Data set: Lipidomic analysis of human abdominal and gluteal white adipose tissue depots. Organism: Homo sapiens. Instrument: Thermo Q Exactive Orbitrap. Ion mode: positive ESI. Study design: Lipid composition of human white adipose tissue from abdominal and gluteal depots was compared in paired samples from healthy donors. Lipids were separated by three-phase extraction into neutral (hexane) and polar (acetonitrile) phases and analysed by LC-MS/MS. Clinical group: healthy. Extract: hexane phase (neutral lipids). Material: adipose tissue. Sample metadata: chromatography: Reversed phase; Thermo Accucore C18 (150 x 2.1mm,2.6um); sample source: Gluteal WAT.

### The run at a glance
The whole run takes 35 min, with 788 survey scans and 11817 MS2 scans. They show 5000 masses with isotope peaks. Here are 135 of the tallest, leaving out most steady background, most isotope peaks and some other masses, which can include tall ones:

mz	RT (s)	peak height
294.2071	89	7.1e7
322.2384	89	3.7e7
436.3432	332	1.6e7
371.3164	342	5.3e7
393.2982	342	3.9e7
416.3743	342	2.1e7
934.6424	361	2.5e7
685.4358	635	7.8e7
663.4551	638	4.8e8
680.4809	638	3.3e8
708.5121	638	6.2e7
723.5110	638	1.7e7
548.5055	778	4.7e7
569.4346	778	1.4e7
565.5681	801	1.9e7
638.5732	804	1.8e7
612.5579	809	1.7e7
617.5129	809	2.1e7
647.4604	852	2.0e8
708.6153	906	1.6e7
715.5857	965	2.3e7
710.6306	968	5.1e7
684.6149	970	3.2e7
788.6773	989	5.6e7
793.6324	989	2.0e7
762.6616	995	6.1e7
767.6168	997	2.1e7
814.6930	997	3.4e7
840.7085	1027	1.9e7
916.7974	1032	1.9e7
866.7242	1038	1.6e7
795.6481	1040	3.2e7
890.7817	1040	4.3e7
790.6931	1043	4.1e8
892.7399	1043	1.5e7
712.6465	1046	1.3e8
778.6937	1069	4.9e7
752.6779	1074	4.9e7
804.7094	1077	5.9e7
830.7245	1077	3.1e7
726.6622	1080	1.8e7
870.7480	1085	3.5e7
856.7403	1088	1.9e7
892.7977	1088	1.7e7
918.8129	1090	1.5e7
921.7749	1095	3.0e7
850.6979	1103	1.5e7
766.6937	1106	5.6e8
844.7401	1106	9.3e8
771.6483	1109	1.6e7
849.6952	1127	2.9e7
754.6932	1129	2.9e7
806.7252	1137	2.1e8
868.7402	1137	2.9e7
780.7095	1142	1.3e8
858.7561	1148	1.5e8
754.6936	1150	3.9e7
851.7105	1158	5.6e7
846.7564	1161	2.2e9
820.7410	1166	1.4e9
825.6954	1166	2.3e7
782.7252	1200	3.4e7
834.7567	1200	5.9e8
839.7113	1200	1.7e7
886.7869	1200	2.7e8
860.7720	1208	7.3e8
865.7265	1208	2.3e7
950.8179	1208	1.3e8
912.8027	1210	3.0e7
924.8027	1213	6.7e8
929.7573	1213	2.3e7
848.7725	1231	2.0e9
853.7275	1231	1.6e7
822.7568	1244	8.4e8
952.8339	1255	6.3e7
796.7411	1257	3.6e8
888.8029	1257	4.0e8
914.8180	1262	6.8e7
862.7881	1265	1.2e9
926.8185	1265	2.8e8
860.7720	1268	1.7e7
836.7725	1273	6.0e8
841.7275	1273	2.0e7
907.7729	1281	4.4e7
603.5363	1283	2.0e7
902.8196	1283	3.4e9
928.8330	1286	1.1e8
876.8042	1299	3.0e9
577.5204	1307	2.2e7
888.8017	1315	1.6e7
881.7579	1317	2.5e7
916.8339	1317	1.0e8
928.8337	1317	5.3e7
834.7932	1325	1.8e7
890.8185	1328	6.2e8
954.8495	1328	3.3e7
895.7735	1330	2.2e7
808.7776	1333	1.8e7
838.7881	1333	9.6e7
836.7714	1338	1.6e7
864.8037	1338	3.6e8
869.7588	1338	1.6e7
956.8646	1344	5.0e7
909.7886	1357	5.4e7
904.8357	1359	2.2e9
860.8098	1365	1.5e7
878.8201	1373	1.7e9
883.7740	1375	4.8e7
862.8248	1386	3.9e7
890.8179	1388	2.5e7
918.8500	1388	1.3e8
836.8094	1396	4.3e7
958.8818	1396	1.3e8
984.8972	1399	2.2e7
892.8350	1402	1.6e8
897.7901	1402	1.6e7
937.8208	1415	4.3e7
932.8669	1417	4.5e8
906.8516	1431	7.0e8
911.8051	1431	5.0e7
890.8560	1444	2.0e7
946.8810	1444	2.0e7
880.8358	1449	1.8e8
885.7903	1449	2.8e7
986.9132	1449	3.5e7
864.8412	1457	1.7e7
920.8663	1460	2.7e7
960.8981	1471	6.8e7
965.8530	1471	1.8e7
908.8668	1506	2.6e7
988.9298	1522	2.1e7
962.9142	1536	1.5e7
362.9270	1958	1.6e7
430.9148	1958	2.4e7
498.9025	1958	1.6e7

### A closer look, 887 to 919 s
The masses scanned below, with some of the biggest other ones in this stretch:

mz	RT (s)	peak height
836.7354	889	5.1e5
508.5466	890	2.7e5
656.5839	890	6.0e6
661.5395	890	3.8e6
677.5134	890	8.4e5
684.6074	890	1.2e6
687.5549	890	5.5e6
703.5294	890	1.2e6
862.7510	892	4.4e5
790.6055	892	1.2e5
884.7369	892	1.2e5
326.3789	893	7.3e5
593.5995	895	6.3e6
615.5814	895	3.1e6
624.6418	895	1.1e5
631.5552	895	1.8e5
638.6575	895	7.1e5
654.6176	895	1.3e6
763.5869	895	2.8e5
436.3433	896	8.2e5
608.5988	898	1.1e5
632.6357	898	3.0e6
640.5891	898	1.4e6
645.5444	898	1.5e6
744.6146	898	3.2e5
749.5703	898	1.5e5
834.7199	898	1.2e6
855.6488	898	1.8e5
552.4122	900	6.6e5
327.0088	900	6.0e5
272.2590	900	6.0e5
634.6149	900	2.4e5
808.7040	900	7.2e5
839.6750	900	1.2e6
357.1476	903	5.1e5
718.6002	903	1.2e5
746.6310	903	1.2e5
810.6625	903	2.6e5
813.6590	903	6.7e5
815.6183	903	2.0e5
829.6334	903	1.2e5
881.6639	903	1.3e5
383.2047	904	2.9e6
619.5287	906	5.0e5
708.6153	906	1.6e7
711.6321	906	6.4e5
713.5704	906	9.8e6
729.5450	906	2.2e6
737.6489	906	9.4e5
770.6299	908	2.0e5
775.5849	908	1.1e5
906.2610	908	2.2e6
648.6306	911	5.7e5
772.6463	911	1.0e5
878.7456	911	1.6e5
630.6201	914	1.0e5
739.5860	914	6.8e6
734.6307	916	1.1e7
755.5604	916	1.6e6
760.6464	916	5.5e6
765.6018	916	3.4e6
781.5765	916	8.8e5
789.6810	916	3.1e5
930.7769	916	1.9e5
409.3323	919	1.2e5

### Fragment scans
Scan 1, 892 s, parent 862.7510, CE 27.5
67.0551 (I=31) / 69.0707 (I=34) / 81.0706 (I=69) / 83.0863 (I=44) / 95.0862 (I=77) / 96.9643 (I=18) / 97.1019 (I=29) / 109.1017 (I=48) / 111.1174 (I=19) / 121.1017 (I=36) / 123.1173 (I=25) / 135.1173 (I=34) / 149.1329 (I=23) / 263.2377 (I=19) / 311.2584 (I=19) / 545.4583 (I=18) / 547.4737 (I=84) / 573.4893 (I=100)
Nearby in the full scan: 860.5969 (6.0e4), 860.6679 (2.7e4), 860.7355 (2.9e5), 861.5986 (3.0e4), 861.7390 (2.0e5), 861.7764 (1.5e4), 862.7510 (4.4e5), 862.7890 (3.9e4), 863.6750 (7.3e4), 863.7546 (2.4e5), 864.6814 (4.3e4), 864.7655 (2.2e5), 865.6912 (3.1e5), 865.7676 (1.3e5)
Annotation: The ion is C53H100NO7+. Likely class: Glycerolipids.
Fragment ions:
67.0551 = C5H7+
69.0707 = C5H9+
81.0706 = C6H9+
83.0863 = C6H11+
95.0862 = C7H11+
97.1019 = C7H13+
109.1017 = C8H13+
111.1174 = C8H15+
263.2377 = C18H31O+
545.4583 = C35H61O4+
547.4737 = C35H63O4+
573.4893 = C37H65O4+

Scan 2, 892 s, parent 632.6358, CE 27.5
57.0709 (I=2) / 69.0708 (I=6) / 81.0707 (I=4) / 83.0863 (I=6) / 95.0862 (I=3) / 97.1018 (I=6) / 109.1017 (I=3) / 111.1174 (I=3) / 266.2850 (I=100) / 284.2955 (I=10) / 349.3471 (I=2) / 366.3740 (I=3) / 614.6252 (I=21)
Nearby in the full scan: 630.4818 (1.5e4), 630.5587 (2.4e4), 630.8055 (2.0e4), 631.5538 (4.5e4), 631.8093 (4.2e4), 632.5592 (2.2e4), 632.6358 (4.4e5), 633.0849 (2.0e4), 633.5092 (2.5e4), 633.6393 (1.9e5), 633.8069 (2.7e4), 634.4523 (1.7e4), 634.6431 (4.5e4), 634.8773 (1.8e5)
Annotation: The ion is C42H82NO2+.
Fragment ions:
69.0708 = C5H9+
83.0863 = C6H11+
97.1018 = C7H13+
266.2850 = C18H36N+
284.2955 = C18H38NO+
614.6252 = C42H80NO+ loss of H2O

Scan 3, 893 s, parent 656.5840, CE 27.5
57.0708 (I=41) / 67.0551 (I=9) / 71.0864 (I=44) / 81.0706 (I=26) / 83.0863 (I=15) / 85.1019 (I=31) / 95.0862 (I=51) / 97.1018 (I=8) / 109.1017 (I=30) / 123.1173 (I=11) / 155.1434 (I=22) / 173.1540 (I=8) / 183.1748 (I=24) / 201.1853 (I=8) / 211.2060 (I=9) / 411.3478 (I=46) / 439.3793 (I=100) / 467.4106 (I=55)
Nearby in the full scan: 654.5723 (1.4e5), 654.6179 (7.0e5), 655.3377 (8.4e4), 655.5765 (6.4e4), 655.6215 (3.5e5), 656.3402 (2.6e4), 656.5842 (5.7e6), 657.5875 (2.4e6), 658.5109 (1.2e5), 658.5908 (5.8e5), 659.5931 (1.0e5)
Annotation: Lipid: TG 36:0 (C39H74O6, [M+NH4]+).
Fragment ions:
57.0708 = C4H9+
67.0551 = C5H7+
71.0864 = C5H11+
81.0706 = C6H9+
83.0863 = C6H11+
85.1019 = C6H13+
95.0862 = C7H11+
97.1018 = C7H13+
109.1017 = C8H13+
155.1434 = C10H19O+
173.1540 = C10H21O2+
183.1748 = C12H23O+
201.1853 = C12H25O2+
211.2060 = C14H27O+
411.3478 = C25H47O4+
439.3793 = C27H51O4+
467.4106 = C29H55O4+

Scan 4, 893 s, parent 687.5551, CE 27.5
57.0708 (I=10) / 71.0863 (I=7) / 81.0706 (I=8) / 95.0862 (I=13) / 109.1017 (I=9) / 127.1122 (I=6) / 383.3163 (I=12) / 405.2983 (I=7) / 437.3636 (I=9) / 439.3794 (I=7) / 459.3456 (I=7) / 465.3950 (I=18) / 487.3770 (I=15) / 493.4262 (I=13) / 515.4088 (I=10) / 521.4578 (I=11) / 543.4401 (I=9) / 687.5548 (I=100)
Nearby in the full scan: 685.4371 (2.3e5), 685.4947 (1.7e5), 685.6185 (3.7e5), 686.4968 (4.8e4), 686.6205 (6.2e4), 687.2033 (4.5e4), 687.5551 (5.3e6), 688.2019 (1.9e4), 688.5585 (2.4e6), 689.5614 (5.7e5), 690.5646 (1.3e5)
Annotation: C41H76NaO6+; most likely C41H76O6 as [M+Na]+. No structure assigned. Likely class: Glycerolipids.
Fragment ions:
57.0708 = C4H9+
71.0863 = C5H11+
81.0706 = C6H9+
95.0862 = C7H11+
109.1017 = C8H13+
127.1122 = C8H15O+
405.2983 = C23H42NaO4+
459.3456 = C27H48NaO4+
487.3770 = C29H52NaO4+
515.4088 = C31H56NaO4+
543.4401 = C33H60NaO4+
687.5548 = C41H76NaO6+ (precursor)

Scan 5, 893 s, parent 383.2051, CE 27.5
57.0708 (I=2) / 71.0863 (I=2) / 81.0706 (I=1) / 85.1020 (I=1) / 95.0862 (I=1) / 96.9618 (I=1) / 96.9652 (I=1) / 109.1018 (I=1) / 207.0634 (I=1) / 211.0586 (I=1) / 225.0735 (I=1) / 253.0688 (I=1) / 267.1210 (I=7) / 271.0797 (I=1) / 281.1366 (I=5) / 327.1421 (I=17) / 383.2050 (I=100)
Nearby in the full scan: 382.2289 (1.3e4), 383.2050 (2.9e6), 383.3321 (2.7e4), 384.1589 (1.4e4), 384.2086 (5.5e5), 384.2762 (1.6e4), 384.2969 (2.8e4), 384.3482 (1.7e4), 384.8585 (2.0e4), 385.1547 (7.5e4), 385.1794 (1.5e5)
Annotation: Likely Tributyl citrate, CCCCOC(=O)CC(O)(CC(=O)OCCCC)C(=O)OCCCC (C18H32O7, [M+Na]+). Likely class: Carboxylic acids and derivatives.
Ranked candidates for C18H32O7 [M+Na]+:
Tributyl citrate, CCCCOC(=O)CC(O)(CC(=O)OCCCC)C(=O)OCCCC 89%
tris(2-methylpropyl) 2-hydroxypropane-1,2,3-tricarboxylate, CC(C)COC(=O)CC(O)(CC(=O)OCC(C)C)C(=O)OCC(C)C 6%
something else 5%
Fragment ions:
57.0708 = C4H9+ (*CCCC)
71.0863 = C5H11+
81.0706 = C6H9+
85.1020 = C6H13+
95.0862 = C7H11+
109.1018 = C8H13+
207.0634 = C9H12NaO4+
253.0688 = C10H14NaO6+
267.1210 = C12H20NaO5+
271.0797 = C10H16NaO7+
281.1366 = C13H22NaO5+
327.1421 = C14H24NaO7+ loss of C4H8
383.2050 = C18H32NaO7+ (precursor)

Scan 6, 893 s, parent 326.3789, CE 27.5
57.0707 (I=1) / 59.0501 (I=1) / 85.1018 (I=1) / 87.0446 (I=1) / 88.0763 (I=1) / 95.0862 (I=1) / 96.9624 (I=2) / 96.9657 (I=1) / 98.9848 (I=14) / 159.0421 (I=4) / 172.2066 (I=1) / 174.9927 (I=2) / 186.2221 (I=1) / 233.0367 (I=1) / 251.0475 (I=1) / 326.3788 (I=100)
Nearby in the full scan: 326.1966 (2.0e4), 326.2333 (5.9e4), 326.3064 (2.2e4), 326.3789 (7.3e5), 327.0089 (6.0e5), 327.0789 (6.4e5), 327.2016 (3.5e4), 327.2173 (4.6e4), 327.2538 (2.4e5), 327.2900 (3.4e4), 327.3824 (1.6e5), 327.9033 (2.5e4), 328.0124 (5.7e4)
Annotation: Ion formula probably C22H48N+.

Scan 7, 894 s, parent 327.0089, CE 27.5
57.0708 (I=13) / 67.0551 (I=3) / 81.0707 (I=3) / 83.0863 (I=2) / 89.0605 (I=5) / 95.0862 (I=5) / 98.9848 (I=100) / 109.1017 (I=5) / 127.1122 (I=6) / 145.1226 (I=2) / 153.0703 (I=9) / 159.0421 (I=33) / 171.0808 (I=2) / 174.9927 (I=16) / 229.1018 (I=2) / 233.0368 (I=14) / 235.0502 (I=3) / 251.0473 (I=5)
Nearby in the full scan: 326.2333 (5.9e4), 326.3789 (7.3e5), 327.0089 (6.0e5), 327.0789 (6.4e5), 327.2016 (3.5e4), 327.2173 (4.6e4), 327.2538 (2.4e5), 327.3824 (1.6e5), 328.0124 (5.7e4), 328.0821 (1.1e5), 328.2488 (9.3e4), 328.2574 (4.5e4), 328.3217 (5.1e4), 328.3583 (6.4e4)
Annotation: Ion formula probably C9H19Cl3O4P+. The spectrum may be mixed.

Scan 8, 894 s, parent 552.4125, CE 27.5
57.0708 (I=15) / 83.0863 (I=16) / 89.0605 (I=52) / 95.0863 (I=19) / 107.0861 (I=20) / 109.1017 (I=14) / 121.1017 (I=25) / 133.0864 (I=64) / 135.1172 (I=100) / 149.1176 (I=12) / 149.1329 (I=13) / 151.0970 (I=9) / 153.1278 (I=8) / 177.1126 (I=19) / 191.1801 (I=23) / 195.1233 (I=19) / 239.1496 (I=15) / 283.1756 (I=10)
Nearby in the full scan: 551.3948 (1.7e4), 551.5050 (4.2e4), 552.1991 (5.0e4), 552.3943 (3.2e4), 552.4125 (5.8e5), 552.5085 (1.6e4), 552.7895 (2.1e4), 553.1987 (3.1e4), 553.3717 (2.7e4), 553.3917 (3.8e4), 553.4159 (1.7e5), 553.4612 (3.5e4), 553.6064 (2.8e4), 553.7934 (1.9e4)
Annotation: Ion formula probably C28H58NO9+.
Fragment ions:
57.0708 = C4H9+
83.0863 = C6H11+
89.0605 = C4H9O2+
95.0863 = C7H11+
107.0861 = C8H11+
109.1017 = C8H13+
133.0864 = C6H13O3+
151.0970 = C6H15O4+
153.1278 = C10H17O+
177.1126 = C8H17O4+
191.1801 = C14H23+
195.1233 = C8H19O5+
239.1496 = C10H23O6+

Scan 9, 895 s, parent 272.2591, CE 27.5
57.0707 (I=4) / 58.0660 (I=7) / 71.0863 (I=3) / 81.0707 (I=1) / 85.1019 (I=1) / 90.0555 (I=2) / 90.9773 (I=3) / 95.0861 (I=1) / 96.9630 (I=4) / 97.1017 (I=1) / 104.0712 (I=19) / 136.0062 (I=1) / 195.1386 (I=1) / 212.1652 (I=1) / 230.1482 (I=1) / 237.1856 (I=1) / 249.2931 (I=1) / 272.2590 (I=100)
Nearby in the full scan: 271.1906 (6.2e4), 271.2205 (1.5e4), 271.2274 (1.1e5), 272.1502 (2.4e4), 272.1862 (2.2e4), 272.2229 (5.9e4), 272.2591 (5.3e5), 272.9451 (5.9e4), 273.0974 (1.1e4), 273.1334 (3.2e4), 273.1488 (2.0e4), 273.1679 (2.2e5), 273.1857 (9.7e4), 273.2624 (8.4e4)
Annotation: Tentatively 2-(Dodecyldimethylammonio)acetate, CCCCCCCCCCCC[N+](C)(C)CC(=O)[O-] or a related isomer (C16H33NO2, [M+H]+). Likely class: Carboxylic acids and derivatives.
Fragment ions:
57.0707 = C4H9+
58.0660 = C3H8N+
71.0863 = C5H11+
81.0707 = C6H9+
85.1019 = C6H13+
90.0555 = C3H8NO2+
104.0712 = C4H10NO2+
272.2590 = C16H34NO2+ (precursor)

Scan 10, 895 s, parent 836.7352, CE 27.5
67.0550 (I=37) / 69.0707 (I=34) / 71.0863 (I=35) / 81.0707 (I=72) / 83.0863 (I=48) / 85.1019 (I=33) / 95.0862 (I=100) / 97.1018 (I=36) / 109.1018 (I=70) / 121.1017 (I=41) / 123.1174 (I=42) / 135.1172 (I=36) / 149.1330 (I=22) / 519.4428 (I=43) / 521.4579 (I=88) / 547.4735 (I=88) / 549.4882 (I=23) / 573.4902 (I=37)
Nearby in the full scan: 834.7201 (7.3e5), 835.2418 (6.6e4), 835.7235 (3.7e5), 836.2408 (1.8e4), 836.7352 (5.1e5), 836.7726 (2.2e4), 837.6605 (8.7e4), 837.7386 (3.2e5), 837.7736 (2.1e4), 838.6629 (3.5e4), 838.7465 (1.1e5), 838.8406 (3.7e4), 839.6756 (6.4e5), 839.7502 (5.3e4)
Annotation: C51H98NO7+; most likely C51H94O7 as [M+NH4]+. No structure assigned. Likely class: Glycerolipids.
Fragment ions:
67.0550 = C5H7+
69.0707 = C5H9+
71.0863 = C5H11+
81.0707 = C6H9+
83.0863 = C6H11+
85.1019 = C6H13+
95.0862 = C7H11+
97.1018 = C7H13+
109.1018 = C8H13+
519.4428 = C33H59O4+
521.4579 = C33H61O4+
547.4735 = C35H63O4+

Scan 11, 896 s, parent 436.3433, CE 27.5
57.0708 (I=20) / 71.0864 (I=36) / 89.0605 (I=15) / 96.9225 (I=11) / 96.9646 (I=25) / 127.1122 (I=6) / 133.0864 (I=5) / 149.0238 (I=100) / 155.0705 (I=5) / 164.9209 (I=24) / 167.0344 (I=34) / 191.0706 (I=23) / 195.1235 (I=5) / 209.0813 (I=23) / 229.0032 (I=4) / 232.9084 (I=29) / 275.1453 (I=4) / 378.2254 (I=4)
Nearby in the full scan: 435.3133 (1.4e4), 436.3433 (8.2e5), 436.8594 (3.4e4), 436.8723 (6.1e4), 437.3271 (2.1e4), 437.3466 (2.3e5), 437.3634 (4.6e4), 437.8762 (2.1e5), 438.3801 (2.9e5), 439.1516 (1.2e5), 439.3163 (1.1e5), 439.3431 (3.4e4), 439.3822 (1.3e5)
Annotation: Tentatively Diisononyl phthalate, CC(C)CCCCCCOC(=O)c1ccccc1C(=O)OCCCCCCC(C)C or a related isomer (C26H42O4, [M+NH4]+). Likely class: Benzene and substituted derivatives.
Ranked candidates for C26H42O4 [M+NH4]+:
Diisononyl phthalate, CC(C)CCCCCCOC(=O)c1ccccc1C(=O)OCCCCCCC(C)C 27%
3-O-pentadecyl 1-O-propyl benzene-1,3-dicarboxylate, CCCCCCCCCCCCCCCOC(=O)c1cccc(C(=O)OCCC)c1 3%
Dinonyl phthalate, CCCCCCCCCOC(=O)c1ccccc1C(=O)OCCCCCCCCC 3%
Octyl decyl phthalate, CCCCCCCCCCOC(=O)c1ccccc1C(=O)OCCCCCCCC 3%
something else 64%
Fragment ions:
57.0708 = C4H9+
71.0864 = C5H11+
127.1122 = C8H15O+
149.0238 = C8H5O3+
155.0705 = C8H11O3+
167.0344 = C8H7O4+
191.0706 = C11H11O3+
209.0813 = C11H13O4+

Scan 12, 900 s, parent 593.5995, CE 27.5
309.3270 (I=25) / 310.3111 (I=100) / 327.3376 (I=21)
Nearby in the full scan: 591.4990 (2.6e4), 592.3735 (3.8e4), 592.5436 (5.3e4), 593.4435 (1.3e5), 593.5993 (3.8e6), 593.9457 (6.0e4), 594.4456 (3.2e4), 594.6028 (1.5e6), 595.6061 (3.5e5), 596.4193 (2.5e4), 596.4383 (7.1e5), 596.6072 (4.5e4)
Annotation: Likely CCCCCCCCCCCCCCCCCC(=O)NCCNC(=O)CCCCCCCCCCCCCCCCC or a close isomer (C38H76N2O2, [M+H]+). Likely class: Fatty Acyls.
Fragment ions:
309.3270 = C20H41N2+
310.3111 = C20H40NO+
327.3376 = C20H43N2O+

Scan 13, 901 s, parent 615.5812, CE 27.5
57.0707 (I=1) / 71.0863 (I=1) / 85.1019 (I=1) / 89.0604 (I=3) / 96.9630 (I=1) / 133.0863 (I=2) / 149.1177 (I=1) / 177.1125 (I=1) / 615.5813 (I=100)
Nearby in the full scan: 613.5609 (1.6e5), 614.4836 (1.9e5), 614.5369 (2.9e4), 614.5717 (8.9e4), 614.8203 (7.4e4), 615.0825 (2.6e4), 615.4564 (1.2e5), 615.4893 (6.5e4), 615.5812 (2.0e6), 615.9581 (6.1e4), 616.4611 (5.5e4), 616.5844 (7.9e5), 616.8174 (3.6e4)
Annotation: Appears at about the same time as scan 12, and the two masses fit one molecule, C38H76N2O2, as [M+H]+ there and [M+Na]+ here. Likely CCCCCCCCCCCCCCCCCC(=O)NCCNC(=O)CCCCCCCCCCCCCCCCC or a close isomer (C38H76N2O2, [M+Na]+). This ion alone may not settle the call.
Fragment ions:
57.0707 = C4H9+
71.0863 = C5H11+
85.1019 = C6H13+
615.5813 = C38H76N2NaO2+ (precursor)

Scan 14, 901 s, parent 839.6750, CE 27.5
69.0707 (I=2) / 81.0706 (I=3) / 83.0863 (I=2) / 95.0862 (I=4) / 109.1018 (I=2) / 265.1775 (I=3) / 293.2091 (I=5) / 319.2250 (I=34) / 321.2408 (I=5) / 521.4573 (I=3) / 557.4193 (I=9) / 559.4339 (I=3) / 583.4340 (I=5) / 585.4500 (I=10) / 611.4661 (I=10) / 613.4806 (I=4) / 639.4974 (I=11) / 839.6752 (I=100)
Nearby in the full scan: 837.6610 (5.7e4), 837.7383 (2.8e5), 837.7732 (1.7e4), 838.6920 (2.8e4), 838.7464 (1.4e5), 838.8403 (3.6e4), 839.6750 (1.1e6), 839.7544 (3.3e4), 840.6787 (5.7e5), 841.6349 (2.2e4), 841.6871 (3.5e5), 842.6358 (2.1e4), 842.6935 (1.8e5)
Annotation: Ion formula probably C51H92NaO7+.
Fragment ions:
69.0707 = C5H9+
81.0706 = C6H9+
83.0863 = C6H11+
95.0862 = C7H11+
109.1018 = C8H13+
319.2250 = C18H32NaO3+
321.2408 = C18H34NaO3+
557.4193 = C33H58NaO5+
585.4500 = C35H62NaO5+
611.4661 = C37H64NaO5+
639.4974 = C39H68NaO5+
839.6752 = C51H92NaO7+ (precursor)

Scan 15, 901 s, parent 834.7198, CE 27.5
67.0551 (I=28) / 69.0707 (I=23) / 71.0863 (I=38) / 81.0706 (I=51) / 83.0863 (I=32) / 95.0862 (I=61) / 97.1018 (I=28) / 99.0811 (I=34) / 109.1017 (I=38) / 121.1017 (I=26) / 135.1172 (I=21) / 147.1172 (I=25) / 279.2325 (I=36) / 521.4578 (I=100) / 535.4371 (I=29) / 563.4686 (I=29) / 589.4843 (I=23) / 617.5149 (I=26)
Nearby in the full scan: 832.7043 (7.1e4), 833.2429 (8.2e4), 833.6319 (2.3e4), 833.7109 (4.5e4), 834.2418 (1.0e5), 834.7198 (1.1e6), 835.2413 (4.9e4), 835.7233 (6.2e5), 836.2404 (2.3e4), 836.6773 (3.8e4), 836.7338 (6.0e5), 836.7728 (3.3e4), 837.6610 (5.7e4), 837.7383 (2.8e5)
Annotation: Comes out with scan 14, and the two masses fit one molecule, C51H92O7, as [M+Na]+ there and [M+NH4]+ here. The ion is then C51H96NO7+.
Fragment ions:
67.0551 = C5H7+
69.0707 = C5H9+
71.0863 = C5H11+
81.0706 = C6H9+
83.0863 = C6H11+
95.0862 = C7H11+
97.1018 = C7H13+
99.0811 = C6H11O+
109.1017 = C8H13+
147.1172 = C11H15+
279.2325 = C18H31O2+
521.4578 = C33H61O4+
535.4371 = C33H59O5+
563.4686 = C35H63O5+
589.4843 = C37H65O5+

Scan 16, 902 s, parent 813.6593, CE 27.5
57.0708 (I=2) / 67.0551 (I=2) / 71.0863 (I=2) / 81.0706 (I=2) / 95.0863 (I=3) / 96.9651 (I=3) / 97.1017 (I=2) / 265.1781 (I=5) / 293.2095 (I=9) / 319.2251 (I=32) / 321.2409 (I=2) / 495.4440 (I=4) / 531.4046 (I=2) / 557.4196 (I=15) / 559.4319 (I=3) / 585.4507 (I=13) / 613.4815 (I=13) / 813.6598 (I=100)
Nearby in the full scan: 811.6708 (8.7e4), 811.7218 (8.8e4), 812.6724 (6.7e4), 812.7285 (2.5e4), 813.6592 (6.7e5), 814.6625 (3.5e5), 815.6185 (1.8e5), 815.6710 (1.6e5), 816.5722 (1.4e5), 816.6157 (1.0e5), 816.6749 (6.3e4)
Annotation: Ion formula probably C49H90NaO7+.
Fragment ions:
57.0708 = C4H9+
67.0551 = C5H7+
71.0863 = C5H11+
81.0706 = C6H9+
95.0863 = C7H11+
97.1017 = C7H13+
265.1781 = C14H26NaO3+
293.2095 = C16H30NaO3+
319.2251 = C18H32NaO3+
321.2409 = C18H34NaO3+
495.4440 = C31H59O4+
531.4046 = C31H56NaO5+
557.4196 = C33H58NaO5+
585.4507 = C35H62NaO5+
613.4815 = C37H66NaO5+
813.6598 = C49H90NaO7+ (precursor)

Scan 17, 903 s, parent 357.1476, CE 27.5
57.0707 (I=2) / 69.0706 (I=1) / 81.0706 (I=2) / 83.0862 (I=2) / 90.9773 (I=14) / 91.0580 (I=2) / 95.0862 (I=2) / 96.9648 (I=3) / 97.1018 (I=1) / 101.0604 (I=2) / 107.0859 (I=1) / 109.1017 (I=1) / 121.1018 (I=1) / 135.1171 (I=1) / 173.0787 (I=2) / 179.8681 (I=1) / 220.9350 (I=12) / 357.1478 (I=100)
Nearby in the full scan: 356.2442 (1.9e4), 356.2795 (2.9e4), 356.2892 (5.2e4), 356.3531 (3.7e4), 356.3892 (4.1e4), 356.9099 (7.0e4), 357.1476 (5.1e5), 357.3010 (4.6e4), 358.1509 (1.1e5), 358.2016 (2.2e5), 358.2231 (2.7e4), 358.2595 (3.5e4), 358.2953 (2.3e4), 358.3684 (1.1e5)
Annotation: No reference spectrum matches. Formula: undetermined. By mass alone: 109.1017 C8H13+, 107.0859 C8H11+, 101.0604 C5H9O2+, 97.1018 C7H13+, 95.0862 C7H11+, 83.0862 C6H11+, 81.0706 C6H9+, 69.0706 C5H9+, 57.0707 C4H9+.

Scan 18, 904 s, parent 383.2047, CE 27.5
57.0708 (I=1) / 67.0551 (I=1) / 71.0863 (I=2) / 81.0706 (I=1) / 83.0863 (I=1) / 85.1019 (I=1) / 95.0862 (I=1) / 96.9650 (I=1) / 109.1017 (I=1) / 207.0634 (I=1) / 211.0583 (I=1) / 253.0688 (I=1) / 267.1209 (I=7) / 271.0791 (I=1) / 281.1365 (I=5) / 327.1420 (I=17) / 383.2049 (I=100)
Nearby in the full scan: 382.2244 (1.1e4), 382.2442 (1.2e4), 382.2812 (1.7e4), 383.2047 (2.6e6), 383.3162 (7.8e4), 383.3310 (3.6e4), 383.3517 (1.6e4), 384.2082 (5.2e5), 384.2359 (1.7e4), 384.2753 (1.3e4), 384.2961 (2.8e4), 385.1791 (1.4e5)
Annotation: Likely Tributyl citrate, CCCCOC(=O)CC(O)(CC(=O)OCCCC)C(=O)OCCCC (C18H32O7, [M+Na]+).
Ranked candidates for C18H32O7 [M+Na]+:
Tributyl citrate, CCCCOC(=O)CC(O)(CC(=O)OCCCC)C(=O)OCCCC 89%
tris(2-methylpropyl) 2-hydroxypropane-1,2,3-tricarboxylate, CC(C)COC(=O)CC(O)(CC(=O)OCC(C)C)C(=O)OCC(C)C 6%
something else 5%
Fragment ions:
57.0708 = C4H9+ (*CCCC)
71.0863 = C5H11+
81.0706 = C6H9+
85.1019 = C6H13+
95.0862 = C7H11+
109.1017 = C8H13+
207.0634 = C9H12NaO4+
253.0688 = C10H14NaO6+
267.1209 = C12H20NaO5+
281.1365 = C13H22NaO5+
327.1420 = C14H24NaO7+ loss of C4H8
383.2049 = C18H32NaO7+ (precursor)

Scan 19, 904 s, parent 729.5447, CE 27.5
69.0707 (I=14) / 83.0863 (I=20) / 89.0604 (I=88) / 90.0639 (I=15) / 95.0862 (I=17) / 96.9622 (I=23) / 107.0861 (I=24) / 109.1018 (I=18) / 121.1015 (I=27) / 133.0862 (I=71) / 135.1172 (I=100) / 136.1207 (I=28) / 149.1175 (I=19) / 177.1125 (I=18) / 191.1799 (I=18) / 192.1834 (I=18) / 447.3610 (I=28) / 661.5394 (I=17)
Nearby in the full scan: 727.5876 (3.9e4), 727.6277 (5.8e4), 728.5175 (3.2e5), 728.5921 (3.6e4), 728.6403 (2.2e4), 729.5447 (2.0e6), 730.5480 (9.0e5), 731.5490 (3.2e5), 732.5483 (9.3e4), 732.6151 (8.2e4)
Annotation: Ion formula probably C43H78KO6+.
Fragment ions:
69.0707 = C5H9+
83.0863 = C6H11+
95.0862 = C7H11+
107.0861 = C8H11+
109.1018 = C8H13+
191.1799 = C14H23+
447.3610 = C27H52KO2+

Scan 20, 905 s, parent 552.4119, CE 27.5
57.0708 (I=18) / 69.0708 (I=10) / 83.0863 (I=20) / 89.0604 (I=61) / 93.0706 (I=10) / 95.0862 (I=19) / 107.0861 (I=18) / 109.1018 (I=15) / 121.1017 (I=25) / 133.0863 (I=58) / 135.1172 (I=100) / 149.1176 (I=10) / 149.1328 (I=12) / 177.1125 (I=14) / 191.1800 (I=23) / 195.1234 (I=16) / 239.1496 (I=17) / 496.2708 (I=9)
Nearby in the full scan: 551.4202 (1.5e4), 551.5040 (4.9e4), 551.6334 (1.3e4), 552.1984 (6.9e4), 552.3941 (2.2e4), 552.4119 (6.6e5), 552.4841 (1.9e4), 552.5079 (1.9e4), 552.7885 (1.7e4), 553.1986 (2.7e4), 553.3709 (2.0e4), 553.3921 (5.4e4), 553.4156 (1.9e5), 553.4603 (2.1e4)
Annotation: Ion formula probably C28H58NO9+.
Fragment ions:
57.0708 = C4H9+
69.0708 = C5H9+
83.0863 = C6H11+
89.0604 = C4H9O2+
93.0706 = C7H9+
95.0862 = C7H11+
107.0861 = C8H11+
109.1018 = C8H13+
133.0863 = C6H13O3+
177.1125 = C8H17O4+
191.1800 = C14H23+
195.1234 = C8H19O5+
239.1496 = C10H23O6+

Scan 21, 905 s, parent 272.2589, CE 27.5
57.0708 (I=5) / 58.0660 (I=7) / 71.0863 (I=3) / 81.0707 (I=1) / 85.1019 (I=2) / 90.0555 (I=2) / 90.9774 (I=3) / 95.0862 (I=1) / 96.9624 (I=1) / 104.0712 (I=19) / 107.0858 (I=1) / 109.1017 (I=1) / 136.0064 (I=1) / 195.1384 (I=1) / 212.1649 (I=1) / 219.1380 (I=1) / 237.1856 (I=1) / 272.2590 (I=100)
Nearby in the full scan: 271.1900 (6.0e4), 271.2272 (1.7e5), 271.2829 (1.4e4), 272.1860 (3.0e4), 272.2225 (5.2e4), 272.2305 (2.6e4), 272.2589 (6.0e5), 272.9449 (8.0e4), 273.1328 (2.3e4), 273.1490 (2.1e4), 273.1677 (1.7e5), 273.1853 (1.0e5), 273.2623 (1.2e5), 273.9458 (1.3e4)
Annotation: Likely 2-(Dodecyldimethylammonio)acetate, CCCCCCCCCCCC[N+](C)(C)CC(=O)[O-] or a close isomer (C16H33NO2, [M+H]+).
Fragment ions:
57.0708 = C4H9+
58.0660 = C3H8N+
71.0863 = C5H11+
81.0707 = C6H9+
85.1019 = C6H13+
90.0555 = C3H8NO2+
104.0712 = C4H10NO2+
109.1017 = C8H13+
272.2590 = C16H34NO2+ (precursor)

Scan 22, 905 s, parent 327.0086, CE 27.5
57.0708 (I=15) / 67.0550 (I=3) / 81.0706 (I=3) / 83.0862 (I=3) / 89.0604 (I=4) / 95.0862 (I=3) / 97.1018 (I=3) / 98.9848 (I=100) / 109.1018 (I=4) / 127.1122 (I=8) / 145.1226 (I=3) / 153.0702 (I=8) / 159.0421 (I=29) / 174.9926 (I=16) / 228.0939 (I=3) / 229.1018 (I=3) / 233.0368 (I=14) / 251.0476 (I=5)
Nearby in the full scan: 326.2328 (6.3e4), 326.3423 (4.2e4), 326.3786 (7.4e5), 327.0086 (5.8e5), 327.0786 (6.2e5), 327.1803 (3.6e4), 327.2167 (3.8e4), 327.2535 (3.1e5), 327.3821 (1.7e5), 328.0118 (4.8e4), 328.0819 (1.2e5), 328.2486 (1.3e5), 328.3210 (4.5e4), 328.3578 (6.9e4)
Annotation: Ion formula probably C9H19Cl3O4P+. The spectrum may be mixed.

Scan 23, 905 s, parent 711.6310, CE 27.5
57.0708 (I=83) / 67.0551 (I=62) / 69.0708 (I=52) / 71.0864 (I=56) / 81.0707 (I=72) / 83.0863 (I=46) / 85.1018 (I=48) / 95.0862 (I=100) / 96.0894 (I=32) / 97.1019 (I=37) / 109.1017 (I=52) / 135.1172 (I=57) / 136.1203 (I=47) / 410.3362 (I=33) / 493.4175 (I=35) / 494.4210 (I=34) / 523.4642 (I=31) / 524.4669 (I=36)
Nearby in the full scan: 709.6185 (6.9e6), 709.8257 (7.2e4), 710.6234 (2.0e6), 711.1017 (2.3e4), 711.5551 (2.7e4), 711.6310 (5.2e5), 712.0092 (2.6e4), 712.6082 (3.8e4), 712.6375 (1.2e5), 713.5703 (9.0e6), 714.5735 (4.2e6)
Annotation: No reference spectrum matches. Formula: undetermined. By mass alone: 109.1017 C8H13+, 97.1019 C7H13+, 95.0862 C7H11+, 85.1018 C6H13+, 83.0863 C6H11+, 81.0707 C6H9+, 71.0864 C5H11+, 69.0708 C5H9+, 67.0551 C5H7+, 57.0708 C4H9+.

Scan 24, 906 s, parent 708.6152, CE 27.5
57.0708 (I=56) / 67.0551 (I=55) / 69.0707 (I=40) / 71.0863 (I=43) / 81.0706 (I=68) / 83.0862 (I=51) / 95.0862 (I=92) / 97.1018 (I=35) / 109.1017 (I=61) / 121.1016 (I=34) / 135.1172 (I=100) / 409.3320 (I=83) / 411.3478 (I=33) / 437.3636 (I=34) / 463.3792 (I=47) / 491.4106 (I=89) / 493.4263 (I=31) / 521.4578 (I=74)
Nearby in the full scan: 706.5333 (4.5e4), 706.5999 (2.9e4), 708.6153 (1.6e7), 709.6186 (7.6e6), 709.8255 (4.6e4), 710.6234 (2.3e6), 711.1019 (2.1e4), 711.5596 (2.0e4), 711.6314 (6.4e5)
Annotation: Comes out with scan 19, and together they fit one molecule, C43H78O6, as [M+K]+ there and [M+NH4]+ here. [M+NH4]+ of TG 40:2, C43H78O6 (rule-based lipid annotation).
Fragment ions:
57.0708 = C4H9+
67.0551 = C5H7+
69.0707 = C5H9+
71.0863 = C5H11+
81.0706 = C6H9+
83.0862 = C6H11+
95.0862 = C7H11+
97.1018 = C7H13+
109.1017 = C8H13+
409.3320 = C25H45O4+
411.3478 = C25H47O4+
437.3636 = C27H49O4+
463.3792 = C29H51O4+
491.4106 = C31H55O4+
493.4263 = C31H57O4+
521.4578 = C33H61O4+

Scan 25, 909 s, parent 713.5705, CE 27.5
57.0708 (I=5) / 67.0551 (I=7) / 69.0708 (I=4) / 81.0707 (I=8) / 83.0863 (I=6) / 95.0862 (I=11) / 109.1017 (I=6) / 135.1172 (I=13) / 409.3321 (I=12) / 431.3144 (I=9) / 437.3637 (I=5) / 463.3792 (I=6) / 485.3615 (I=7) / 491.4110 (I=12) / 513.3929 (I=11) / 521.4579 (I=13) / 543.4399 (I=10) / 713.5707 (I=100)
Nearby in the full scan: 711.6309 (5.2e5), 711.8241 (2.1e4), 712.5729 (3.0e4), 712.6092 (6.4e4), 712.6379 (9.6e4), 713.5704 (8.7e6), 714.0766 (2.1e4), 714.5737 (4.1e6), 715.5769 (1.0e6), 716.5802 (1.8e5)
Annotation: Elutes with scan 24, and together they fit one molecule, C43H78O6, as [M+NH4]+ there and [M+Na]+ here. That would make the ion C43H78NaO6+.
Fragment ions:
57.0708 = C4H9+
67.0551 = C5H7+
69.0708 = C5H9+
81.0707 = C6H9+
83.0863 = C6H11+
95.0862 = C7H11+
109.1017 = C8H13+
431.3144 = C25H44NaO4+
485.3615 = C29H50NaO4+
513.3929 = C31H54NaO4+
543.4399 = C33H60NaO4+
713.5707 = C43H78NaO6+ (precursor)

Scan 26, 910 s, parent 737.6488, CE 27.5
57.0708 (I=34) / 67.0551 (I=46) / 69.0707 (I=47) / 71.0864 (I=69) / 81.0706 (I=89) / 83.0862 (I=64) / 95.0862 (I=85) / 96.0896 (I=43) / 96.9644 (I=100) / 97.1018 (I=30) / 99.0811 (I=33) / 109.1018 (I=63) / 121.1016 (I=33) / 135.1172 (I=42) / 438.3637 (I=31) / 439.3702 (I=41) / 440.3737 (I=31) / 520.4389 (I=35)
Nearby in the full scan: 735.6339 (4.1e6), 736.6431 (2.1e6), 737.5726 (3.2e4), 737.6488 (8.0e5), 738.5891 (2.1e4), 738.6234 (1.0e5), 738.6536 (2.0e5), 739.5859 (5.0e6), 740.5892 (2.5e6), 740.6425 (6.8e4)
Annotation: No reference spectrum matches. Formula: undetermined. By mass alone: 109.1018 C8H13+, 99.0811 C6H11O+, 97.1018 C7H13+, 95.0862 C7H11+, 83.0862 C6H11+, 81.0706 C6H9+, 71.0864 C5H11+, 69.0707 C5H9+, 67.0551 C5H7+, 57.0708 C4H9+.

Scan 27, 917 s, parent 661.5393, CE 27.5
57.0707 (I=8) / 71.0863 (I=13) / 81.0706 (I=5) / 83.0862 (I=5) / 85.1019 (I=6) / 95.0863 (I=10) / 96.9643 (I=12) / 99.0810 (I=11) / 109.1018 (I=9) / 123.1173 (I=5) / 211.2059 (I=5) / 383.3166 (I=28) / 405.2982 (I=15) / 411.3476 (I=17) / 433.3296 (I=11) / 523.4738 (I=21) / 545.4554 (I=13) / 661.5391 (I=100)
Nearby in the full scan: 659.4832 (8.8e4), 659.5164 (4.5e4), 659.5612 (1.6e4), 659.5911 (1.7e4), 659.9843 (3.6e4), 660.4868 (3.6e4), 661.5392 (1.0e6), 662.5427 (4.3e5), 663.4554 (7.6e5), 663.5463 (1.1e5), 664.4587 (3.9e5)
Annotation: This mass peaks at the same time as that of scan 3, and the two masses fit one molecule, C39H74O6, as [M+NH4]+ there and [M+Na]+ here. So this ion is probably C39H74NaO6+.
Fragment ions:
57.0707 = C4H9+
71.0863 = C5H11+
81.0706 = C6H9+
83.0862 = C6H11+
85.1019 = C6H13+
95.0863 = C7H11+
99.0810 = C6H11O+
109.1018 = C8H13+
211.2059 = C14H27O+
433.3296 = C25H46NaO4+
545.4554 = C33H62NaO4+
661.5391 = C39H74NaO6+ (precursor)

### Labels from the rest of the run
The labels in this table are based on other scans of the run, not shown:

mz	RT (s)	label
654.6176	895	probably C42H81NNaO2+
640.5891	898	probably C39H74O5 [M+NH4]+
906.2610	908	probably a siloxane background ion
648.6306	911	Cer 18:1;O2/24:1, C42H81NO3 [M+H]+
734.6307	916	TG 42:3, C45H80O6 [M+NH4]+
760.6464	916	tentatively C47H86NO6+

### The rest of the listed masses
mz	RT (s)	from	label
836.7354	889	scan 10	probably C51H94O7 [M+NH4]+
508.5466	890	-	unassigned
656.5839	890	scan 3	TG 36:0, C39H74O6 [M+NH4]+
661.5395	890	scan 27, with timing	probably [M+Na]+ of the molecule that gives 656.5839 (TG 36:0)
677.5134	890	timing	probably [M+K]+ of the molecule that gives 656.5839 (TG 36:0)
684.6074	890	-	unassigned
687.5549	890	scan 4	probably C41H76O6 [M+Na]+
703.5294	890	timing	probably [M+K]+ of the molecule that gives 687.5549 (C41H76O6)
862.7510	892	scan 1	C53H100NO7+
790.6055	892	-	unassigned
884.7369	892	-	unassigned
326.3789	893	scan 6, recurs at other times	tentatively C22H48N+ (perhaps background, or a peak's tail)
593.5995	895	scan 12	likely CCCCCCCCCCCCCCCCCC(=O)NCCNC(=O)CCCCCCCCCCCCCCCCC or an isomer, C38H76N2O2 [M+H]+, usually a lab contaminant
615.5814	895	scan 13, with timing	probably [M+Na]+ of the molecule that gives 593.5995 (C38H76N2O2), usually a lab contaminant
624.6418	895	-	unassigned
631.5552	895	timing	probably [M+K]+ of the molecule that gives 593.5995 (C38H76N2O2), usually a lab contaminant
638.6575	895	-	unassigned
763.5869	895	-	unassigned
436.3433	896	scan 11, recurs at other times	tentatively Diisononyl phthalate or an isomer, C26H42O4 [M+NH4]+, usually a lab contaminant (perhaps background, or a peak's tail)
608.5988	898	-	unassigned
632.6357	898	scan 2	C42H82NO2+
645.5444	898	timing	probably [M+Na]+ of the molecule that gives 640.5891 (C39H74O5)
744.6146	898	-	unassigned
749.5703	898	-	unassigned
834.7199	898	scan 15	C51H96NO7+, which with 839.6750 and 855.6488 fits [M+NH4]+ of C51H92O7
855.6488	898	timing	probably [M+K]+ of the molecule that gives 834.7199 (C51H92O7)
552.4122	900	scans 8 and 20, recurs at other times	tentatively C28H58NO9+ (perhaps background, or a peak's tail)
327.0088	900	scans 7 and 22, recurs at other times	tentatively C9H19Cl3O4P+ (the spectrum may be mixed) (perhaps background, or a peak's tail)
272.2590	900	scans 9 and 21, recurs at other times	likely 2-(Dodecyldimethylammonio)acetate or an isomer, C16H33NO2 [M+H]+, usually a lab contaminant (perhaps background, or a peak's tail)
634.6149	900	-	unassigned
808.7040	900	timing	probably [M+NH4]+ of the molecule that gives 813.6590 (tentatively C49H90O7)
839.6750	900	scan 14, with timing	probably [M+Na]+ of the molecule that gives 834.7199 (C51H92O7)
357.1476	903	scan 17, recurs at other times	unassigned (perhaps background, or a peak's tail)
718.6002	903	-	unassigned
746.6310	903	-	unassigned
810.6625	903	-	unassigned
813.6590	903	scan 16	tentatively C49H90NaO7+, which with 808.7040 and 829.6334 fits [M+Na]+ of C49H90O7
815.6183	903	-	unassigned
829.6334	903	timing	probably [M+K]+ of the molecule that gives 813.6590 (tentatively C49H90O7)
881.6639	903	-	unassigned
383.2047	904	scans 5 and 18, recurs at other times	likely Tributyl citrate, C18H32O7 [M+Na]+, usually a lab contaminant (perhaps background, or a peak's tail)
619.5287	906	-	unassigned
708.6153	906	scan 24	TG 40:2, C43H78O6 [M+NH4]+
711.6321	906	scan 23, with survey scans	probably an isotope peak of 708.6153
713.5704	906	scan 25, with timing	probably [M+Na]+ of the molecule that gives 708.6153 (TG 40:2)
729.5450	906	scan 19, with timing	probably [M+K]+ of the molecule that gives 708.6153 (TG 40:2)
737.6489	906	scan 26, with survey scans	probably an isotope peak of 734.6307
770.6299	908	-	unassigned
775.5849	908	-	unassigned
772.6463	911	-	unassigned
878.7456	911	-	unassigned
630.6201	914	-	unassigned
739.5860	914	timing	probably [M+Na]+ of the molecule that gives 734.6307 (TG 42:3)
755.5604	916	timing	probably [M+K]+ of the molecule that gives 734.6307 (TG 42:3)
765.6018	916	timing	probably [M+Na]+ of the molecule that gives 760.6464 (tentatively C47H82O6)
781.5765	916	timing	probably [M+K]+ of the molecule that gives 760.6464 (tentatively C47H82O6)
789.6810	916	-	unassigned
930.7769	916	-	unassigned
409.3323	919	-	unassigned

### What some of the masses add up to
- At 890 s, 3 masses probably come from one molecule, TG 36:0 (C39H74O6): 656.5839 [M+NH4]+, 661.5395 [M+Na]+ and 677.5134 [M+K]+.
- At 890 s, 2 masses probably come from one molecule, C41H76O6: 687.5549 [M+Na]+ and 703.5294 [M+K]+.
- At 895 s, 3 masses probably come from one molecule, likely CCCCCCCCCCCCCCCCCC(=O)NCCNC(=O)CCCCCCCCCCCCCCCCC or an isomer (C38H76N2O2), usually a lab contaminant: 593.5995 [M+H]+, 615.5814 [M+Na]+ and 631.5552 [M+K]+.
- At 898 s, 2 masses probably come from one molecule, C39H74O5: 640.5891 [M+NH4]+ and 645.5444 [M+Na]+.
- At 898 s, 3 masses probably come from one molecule, C51H92O7: 834.7199 [M+NH4]+, 839.6750 [M+Na]+ and 855.6488 [M+K]+.
- At 903 s, 3 masses probably come from one molecule, C49H90O7: 813.6590 [M+Na]+, 808.7040 [M+NH4]+ and 829.6334 [M+K]+.
- At 906 s, 3 masses probably come from one molecule, TG 40:2 (C43H78O6): 708.6153 [M+NH4]+, 713.5704 [M+Na]+ and 729.5450 [M+K]+.
- At 916 s, 3 masses probably come from one molecule, TG 42:3 (C45H80O6): 734.6307 [M+NH4]+, 739.5860 [M+Na]+ and 755.5604 [M+K]+.
- At 916 s, 3 masses probably come from one molecule, C47H82O6: 760.6464 [M+NH4]+, 765.6018 [M+Na]+ and 781.5765 [M+K]+.